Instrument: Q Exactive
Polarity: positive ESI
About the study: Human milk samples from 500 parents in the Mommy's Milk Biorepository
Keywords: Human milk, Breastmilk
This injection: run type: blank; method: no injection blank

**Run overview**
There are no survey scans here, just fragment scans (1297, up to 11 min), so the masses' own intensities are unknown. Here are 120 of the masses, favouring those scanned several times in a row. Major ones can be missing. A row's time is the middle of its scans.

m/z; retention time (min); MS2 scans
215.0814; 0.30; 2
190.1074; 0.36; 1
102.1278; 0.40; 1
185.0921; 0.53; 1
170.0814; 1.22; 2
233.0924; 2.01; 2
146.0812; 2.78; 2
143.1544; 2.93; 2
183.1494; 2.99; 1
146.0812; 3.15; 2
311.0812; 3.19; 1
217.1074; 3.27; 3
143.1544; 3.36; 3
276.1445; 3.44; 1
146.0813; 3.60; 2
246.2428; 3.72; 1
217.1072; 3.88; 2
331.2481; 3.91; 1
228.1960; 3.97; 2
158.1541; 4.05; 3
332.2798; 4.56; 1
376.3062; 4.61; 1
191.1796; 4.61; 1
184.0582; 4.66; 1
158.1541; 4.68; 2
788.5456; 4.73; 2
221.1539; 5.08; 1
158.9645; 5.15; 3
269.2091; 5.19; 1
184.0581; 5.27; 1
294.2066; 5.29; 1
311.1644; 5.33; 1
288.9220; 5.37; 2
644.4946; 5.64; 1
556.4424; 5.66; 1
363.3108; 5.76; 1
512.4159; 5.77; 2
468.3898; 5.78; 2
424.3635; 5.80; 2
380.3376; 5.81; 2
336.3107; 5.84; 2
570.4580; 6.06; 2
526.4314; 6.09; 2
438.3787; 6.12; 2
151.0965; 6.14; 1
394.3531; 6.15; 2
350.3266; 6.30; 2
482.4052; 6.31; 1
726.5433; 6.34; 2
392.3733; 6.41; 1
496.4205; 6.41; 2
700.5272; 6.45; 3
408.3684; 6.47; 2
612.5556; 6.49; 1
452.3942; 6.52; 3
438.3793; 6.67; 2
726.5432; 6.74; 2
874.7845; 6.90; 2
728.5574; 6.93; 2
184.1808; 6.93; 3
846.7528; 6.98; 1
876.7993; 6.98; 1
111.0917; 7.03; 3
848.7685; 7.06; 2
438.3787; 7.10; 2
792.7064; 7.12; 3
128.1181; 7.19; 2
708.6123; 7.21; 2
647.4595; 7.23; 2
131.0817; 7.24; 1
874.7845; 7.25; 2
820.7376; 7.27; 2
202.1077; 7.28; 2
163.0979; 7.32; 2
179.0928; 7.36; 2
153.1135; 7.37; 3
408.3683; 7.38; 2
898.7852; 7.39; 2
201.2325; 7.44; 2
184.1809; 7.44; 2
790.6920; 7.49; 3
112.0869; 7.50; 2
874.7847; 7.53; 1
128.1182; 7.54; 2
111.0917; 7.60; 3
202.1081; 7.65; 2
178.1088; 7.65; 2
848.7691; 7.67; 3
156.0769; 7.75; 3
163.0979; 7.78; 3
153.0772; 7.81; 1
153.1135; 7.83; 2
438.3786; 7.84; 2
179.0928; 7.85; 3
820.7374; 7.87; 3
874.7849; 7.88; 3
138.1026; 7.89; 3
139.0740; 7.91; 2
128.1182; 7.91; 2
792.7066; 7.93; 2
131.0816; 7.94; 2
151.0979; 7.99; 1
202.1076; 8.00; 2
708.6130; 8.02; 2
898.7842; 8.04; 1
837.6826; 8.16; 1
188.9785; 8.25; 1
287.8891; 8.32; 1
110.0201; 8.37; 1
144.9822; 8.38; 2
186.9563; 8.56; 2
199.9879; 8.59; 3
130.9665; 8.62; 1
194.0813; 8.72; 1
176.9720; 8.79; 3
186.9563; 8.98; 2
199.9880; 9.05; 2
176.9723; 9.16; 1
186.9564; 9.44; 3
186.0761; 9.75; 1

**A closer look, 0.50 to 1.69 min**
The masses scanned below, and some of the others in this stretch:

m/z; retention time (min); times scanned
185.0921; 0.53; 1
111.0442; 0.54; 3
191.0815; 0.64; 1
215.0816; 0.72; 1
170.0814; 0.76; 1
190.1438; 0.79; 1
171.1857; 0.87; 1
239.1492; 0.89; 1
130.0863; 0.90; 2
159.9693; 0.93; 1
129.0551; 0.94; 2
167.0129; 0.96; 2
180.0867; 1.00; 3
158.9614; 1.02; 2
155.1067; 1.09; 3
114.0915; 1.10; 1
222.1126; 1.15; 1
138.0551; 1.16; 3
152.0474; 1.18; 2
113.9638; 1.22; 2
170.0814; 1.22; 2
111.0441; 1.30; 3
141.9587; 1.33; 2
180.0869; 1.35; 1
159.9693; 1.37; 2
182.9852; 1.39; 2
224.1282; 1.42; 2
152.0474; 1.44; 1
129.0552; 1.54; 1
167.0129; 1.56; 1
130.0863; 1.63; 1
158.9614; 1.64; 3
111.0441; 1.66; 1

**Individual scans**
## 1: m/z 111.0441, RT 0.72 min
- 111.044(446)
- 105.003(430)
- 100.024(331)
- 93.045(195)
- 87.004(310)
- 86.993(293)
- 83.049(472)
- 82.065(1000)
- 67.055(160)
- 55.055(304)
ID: C6H7O2+; most likely C6H6O2 as [M+H]+. No structure assigned.

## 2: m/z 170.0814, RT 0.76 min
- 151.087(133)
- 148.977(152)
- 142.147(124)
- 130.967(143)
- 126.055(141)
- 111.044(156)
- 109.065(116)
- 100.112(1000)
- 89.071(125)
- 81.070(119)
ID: Best ion formula, uncertain: C8H12NO3+. Much of the strong signal is not assigned to this ion.

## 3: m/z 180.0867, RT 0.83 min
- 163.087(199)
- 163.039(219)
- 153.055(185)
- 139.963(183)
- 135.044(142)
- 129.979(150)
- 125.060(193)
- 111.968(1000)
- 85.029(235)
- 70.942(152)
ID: Best ion formula, uncertain: C6H14NO5+. Much of the strong signal is not assigned to this ion.

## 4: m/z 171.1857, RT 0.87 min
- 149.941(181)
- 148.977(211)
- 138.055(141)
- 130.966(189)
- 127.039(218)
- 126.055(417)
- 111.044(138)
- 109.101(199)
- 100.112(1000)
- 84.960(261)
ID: C10H23N2+; most likely C10H22N2 as [M+H]+. No structure assigned. Much of the strong signal is not assigned to this ion.

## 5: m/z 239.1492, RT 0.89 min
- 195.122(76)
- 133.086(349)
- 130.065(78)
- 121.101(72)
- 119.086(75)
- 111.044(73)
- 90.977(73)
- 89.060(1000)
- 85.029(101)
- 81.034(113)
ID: [M+H]+ of C10H22O6; best candidate, uncertain: pentaethylene glycol, OCCOCCOCCOCCOCCO. Class: Organooxygen compounds.
Candidates for C10H22O6 [M+H]+, with the chance of each:
0.56 pentaethylene glycol, OCCOCCOCCOCCOCCO
0.44 none of these
Fragment ions:
m/z 195.122 C8H19O5+ loss of C2H4O
m/z 133.086 C6H13O3+
m/z 121.101 C9H13+
m/z 119.086 C9H11+
m/z 111.044 C6H7O2+
m/z 89.060 C4H9O2+
m/z 85.029 C4H5O2+
m/z 81.034 C5H5O+

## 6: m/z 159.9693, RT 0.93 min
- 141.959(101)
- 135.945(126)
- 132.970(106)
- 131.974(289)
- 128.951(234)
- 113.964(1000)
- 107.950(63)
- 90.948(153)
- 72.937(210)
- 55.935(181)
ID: Likely inorganic or metal-containing ion.

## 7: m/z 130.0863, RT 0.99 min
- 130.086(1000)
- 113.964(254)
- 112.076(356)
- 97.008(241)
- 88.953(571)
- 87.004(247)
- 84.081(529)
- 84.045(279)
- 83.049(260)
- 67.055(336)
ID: C6H12NO2+; most likely C6H11NO2 as [M+H]+. No structure assigned.
Fragment ions:
m/z 130.086 C6H12NO2+ (precursor)
m/z 112.076 C6H10NO+ loss of H2O
m/z 84.081 C5H10N+ loss of CH2O2
m/z 84.045 C4H6NO+ loss of C2H6O
m/z 83.049 C5H7O+ loss of CH5NO
m/z 67.055 C5H7+ loss of CH5NO2

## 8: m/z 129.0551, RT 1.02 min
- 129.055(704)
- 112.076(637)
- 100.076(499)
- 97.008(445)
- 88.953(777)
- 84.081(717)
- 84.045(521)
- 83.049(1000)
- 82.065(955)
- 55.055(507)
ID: Precursor loses CH2O2 to 83.049, C2H2O3 to 55.055. Small ions: 84.045 C4H6NO+, 83.049 C5H7O+, 55.055 C4H7+. Commonly read as 84.045 (glutamate or glutamine fragment), though other structures fit.

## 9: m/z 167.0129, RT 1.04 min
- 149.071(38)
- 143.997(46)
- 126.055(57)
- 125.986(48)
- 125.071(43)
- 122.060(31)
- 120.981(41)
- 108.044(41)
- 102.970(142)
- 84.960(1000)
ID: Reads as calcium adduct ion (CaC5H7N2O2+).

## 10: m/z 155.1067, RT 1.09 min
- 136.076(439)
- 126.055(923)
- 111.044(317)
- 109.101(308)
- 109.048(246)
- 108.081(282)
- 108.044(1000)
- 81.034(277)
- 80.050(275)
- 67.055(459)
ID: C9H15O2+; most likely C9H14O2 as [M+H]+. No structure assigned. Much of the strong signal is not assigned to this ion.

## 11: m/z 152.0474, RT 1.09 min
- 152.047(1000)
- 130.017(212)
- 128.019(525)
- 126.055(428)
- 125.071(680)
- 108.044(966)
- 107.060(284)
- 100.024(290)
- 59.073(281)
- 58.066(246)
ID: The ion is C6H11KNO+. This ion alone may not settle the call. Much of the strong signal is not assigned to this ion.

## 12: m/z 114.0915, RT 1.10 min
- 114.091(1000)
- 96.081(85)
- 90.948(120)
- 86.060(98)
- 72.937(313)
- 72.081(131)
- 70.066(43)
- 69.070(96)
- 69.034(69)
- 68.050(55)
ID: C6H12NO+; most likely C6H11NO as [M+H]+. No structure assigned.
Candidates for C6H11NO [M+H]+, with the chance of each:
0.13 Caprolactam, OC1=NCCCCC1
0.05 3-iminohexan-2-one, CCCC(=N)C(C)=O
0.82 none of these
Fragment ions:
m/z 114.091 C6H12NO+ (precursor)
m/z 96.081 C6H10N+ loss of H2O
m/z 86.060 C4H8NO+ loss of C2H4
m/z 72.081 C4H10N+ loss of C2H2O
m/z 70.066 C4H8N+ loss of C2H4O
m/z 69.070 C5H9+ loss of CH3NO
m/z 69.034 C4H5O+ loss of C2H7N
m/z 68.050 C4H6N+ loss of C2H6O

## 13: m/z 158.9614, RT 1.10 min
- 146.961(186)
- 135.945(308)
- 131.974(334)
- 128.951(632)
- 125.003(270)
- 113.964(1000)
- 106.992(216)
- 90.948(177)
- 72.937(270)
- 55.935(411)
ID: Likely salt cluster ion.

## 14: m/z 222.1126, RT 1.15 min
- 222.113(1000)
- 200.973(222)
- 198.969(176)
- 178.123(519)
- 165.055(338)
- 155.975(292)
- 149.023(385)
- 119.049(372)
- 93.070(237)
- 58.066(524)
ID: C12H16NO3+; most likely C12H15NO3 as [M+H]+. No structure assigned.
Fragment ions:
m/z 222.113 C12H16NO3+ (precursor)
m/z 178.123 C11H16NO+ loss of CO2
m/z 165.055 C9H9O3+ loss of C3H7N
m/z 149.023 C8H5O3+ loss of C4H11N
m/z 119.049 C8H7O+
m/z 93.070 C7H9+
m/z 58.066 C3H8N+

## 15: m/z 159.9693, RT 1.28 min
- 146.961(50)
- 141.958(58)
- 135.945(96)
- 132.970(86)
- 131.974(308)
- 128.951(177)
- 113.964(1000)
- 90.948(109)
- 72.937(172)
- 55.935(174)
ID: Likely inorganic or metal-containing ion.

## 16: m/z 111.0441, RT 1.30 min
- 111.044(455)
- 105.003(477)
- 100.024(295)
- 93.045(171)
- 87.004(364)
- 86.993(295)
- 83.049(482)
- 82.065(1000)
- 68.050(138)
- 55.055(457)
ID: C6H7O2+; most likely C6H6O2 as [M+H]+. No structure assigned.

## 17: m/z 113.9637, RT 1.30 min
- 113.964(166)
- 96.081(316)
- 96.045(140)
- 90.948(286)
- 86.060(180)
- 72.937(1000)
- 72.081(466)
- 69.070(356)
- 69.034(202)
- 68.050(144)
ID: Reads as iron adduct ion (FeC2H4NO+). This scan alone may not settle the call.

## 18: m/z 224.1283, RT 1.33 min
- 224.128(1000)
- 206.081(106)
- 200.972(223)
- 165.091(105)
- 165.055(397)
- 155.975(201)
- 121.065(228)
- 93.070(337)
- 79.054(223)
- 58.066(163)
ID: Best ion formula, uncertain: C12H18NO3+.
Fragment ions:
m/z 224.128 C12H18NO3+ (precursor)
m/z 165.091 C10H13O2+ loss of C2H5NO
m/z 165.055 C9H9O3+ loss of C3H9N
m/z 121.065 C8H9O+
m/z 93.070 C7H9+
m/z 79.054 C6H7+
m/z 58.066 C3H8N+

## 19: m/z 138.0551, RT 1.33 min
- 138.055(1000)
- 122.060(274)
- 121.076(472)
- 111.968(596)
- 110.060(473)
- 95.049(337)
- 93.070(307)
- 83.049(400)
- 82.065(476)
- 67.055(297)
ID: The ion is C7H8NO2+.

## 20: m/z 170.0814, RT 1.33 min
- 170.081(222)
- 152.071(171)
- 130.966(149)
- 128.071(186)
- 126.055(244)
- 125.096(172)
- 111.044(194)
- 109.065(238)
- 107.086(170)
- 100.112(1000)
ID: Best ion formula, uncertain: C8H12NO3+.

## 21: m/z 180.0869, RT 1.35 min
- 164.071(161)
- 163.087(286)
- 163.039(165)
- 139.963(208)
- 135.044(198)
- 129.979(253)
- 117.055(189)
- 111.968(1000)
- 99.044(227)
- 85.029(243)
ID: Best ion formula, uncertain: C6H14NO5+. Much of the strong signal is not assigned to this ion.

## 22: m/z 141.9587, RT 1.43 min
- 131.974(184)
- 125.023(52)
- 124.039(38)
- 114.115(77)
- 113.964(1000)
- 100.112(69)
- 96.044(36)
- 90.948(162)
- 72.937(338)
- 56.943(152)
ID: Likely inorganic or metal-containing ion.

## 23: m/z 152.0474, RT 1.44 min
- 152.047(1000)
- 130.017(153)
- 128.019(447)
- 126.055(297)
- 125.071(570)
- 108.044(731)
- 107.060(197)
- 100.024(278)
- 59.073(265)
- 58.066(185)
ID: Small ions: 108.044 C6H6NO+, 58.066 C3H8N+.

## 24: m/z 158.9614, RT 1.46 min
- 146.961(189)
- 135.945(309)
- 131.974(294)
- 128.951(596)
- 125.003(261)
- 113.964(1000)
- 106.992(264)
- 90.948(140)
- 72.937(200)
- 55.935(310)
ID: Likely salt cluster ion.

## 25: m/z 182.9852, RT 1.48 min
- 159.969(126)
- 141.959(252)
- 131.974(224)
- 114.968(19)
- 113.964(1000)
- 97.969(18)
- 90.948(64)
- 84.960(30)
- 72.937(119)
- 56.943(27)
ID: Likely inorganic or metal-containing ion.

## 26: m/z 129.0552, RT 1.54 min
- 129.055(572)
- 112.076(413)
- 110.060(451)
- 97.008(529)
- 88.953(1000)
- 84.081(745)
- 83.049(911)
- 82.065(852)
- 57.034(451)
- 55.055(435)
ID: Precursor loses CH2O2 to 83.049, C2H2O3 to 55.055. Small ions: 83.049 C5H7O+, 57.034 C3H5O+, 55.055 C4H7+.

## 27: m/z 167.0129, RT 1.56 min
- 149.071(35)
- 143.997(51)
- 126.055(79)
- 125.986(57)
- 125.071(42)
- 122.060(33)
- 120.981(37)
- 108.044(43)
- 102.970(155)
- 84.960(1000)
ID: Reads as calcium adduct ion (CaC5H7N2O2+).

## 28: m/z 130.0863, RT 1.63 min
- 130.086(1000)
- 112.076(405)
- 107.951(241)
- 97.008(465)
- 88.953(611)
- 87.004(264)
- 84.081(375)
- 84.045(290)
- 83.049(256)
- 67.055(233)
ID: C6H12NO2+; most likely C6H11NO2 as [M+H]+. No structure assigned.
Fragment ions:
m/z 130.086 C6H12NO2+ (precursor)
m/z 112.076 C6H10NO+ loss of H2O
m/z 84.081 C5H10N+ loss of CH2O2
m/z 84.045 C4H6NO+ loss of C2H6O
m/z 83.049 C5H7O+ loss of CH5NO
m/z 67.055 C5H7+ loss of CH5NO2

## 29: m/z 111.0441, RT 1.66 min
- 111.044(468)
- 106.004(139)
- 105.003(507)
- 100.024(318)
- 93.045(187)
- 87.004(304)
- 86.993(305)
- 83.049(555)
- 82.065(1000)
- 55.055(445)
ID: C6H7O2+; most likely C6H6O2 as [M+H]+. No structure assigned.

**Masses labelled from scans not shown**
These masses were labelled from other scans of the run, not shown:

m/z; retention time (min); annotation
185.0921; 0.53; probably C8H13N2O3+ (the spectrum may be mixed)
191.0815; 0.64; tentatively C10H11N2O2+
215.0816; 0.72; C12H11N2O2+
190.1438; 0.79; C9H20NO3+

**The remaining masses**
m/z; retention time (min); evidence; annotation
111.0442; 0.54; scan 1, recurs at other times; probably C6H6O2 [M+H]+ (perhaps background, or a peak's tail)
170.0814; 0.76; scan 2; tentatively C8H12NO3+ (the spectrum may be mixed)
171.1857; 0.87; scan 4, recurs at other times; probably C10H22N2 [M+H]+ (the spectrum may be mixed) (perhaps background, or a peak's tail)
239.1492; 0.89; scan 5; tentatively pentaethylene glycol, C10H22O6 [M+H]+, usually a lab contaminant
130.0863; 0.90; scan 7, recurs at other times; probably C6H11NO2 [M+H]+ (perhaps background, or a peak's tail)
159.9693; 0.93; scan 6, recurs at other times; probably an inorganic or metal-containing ion (perhaps background, or a peak's tail)
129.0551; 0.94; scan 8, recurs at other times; unknown (perhaps background, or a peak's tail)
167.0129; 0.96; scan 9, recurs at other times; probably a calcium adduct ion (perhaps background, or a peak's tail)
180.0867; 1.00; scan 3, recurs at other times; tentatively C6H14NO5+ (the spectrum may be mixed) (perhaps background, or a peak's tail)
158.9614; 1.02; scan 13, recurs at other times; probably a salt cluster ion (perhaps background, or a peak's tail)
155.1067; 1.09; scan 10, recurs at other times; probably C9H14O2 [M+H]+ (the spectrum may be mixed) (perhaps background, or a peak's tail)
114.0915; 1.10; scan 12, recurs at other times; probably C6H11NO [M+H]+ (perhaps background, or a peak's tail)
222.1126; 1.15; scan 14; probably C12H15NO3 [M+H]+
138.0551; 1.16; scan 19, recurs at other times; probably C7H8NO2+ (perhaps background, or a peak's tail)
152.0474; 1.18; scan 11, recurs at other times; probably C6H11KNO+ (the spectrum may be mixed) (perhaps background, or a peak's tail)
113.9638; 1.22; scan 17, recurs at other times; probably an iron adduct ion (perhaps background, or a peak's tail)
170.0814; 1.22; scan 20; tentatively C8H12NO3+
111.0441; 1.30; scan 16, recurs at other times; probably C6H6O2 [M+H]+ (perhaps background, or a peak's tail)
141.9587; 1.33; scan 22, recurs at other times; probably an inorganic or metal-containing ion (perhaps background, or a peak's tail)
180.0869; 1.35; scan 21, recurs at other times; tentatively C6H14NO5+ (the spectrum may be mixed) (perhaps background, or a peak's tail)
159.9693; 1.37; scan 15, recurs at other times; probably an inorganic or metal-containing ion (perhaps background, or a peak's tail)
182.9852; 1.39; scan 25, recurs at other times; probably an inorganic or metal-containing ion (perhaps background, or a peak's tail)
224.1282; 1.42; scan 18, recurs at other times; tentatively C12H18NO3+ (perhaps background, or a peak's tail)
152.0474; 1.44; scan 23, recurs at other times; unknown (perhaps background, or a peak's tail)
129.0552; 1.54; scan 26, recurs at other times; unknown (perhaps background, or a peak's tail)
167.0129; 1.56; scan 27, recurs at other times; probably a calcium adduct ion (perhaps background, or a peak's tail)
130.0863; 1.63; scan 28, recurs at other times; probably C6H11NO2 [M+H]+ (perhaps background, or a peak's tail)
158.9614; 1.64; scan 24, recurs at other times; probably a salt cluster ion (perhaps background, or a peak's tail)
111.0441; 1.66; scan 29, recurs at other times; probably C6H6O2 [M+H]+ (perhaps background, or a peak's tail)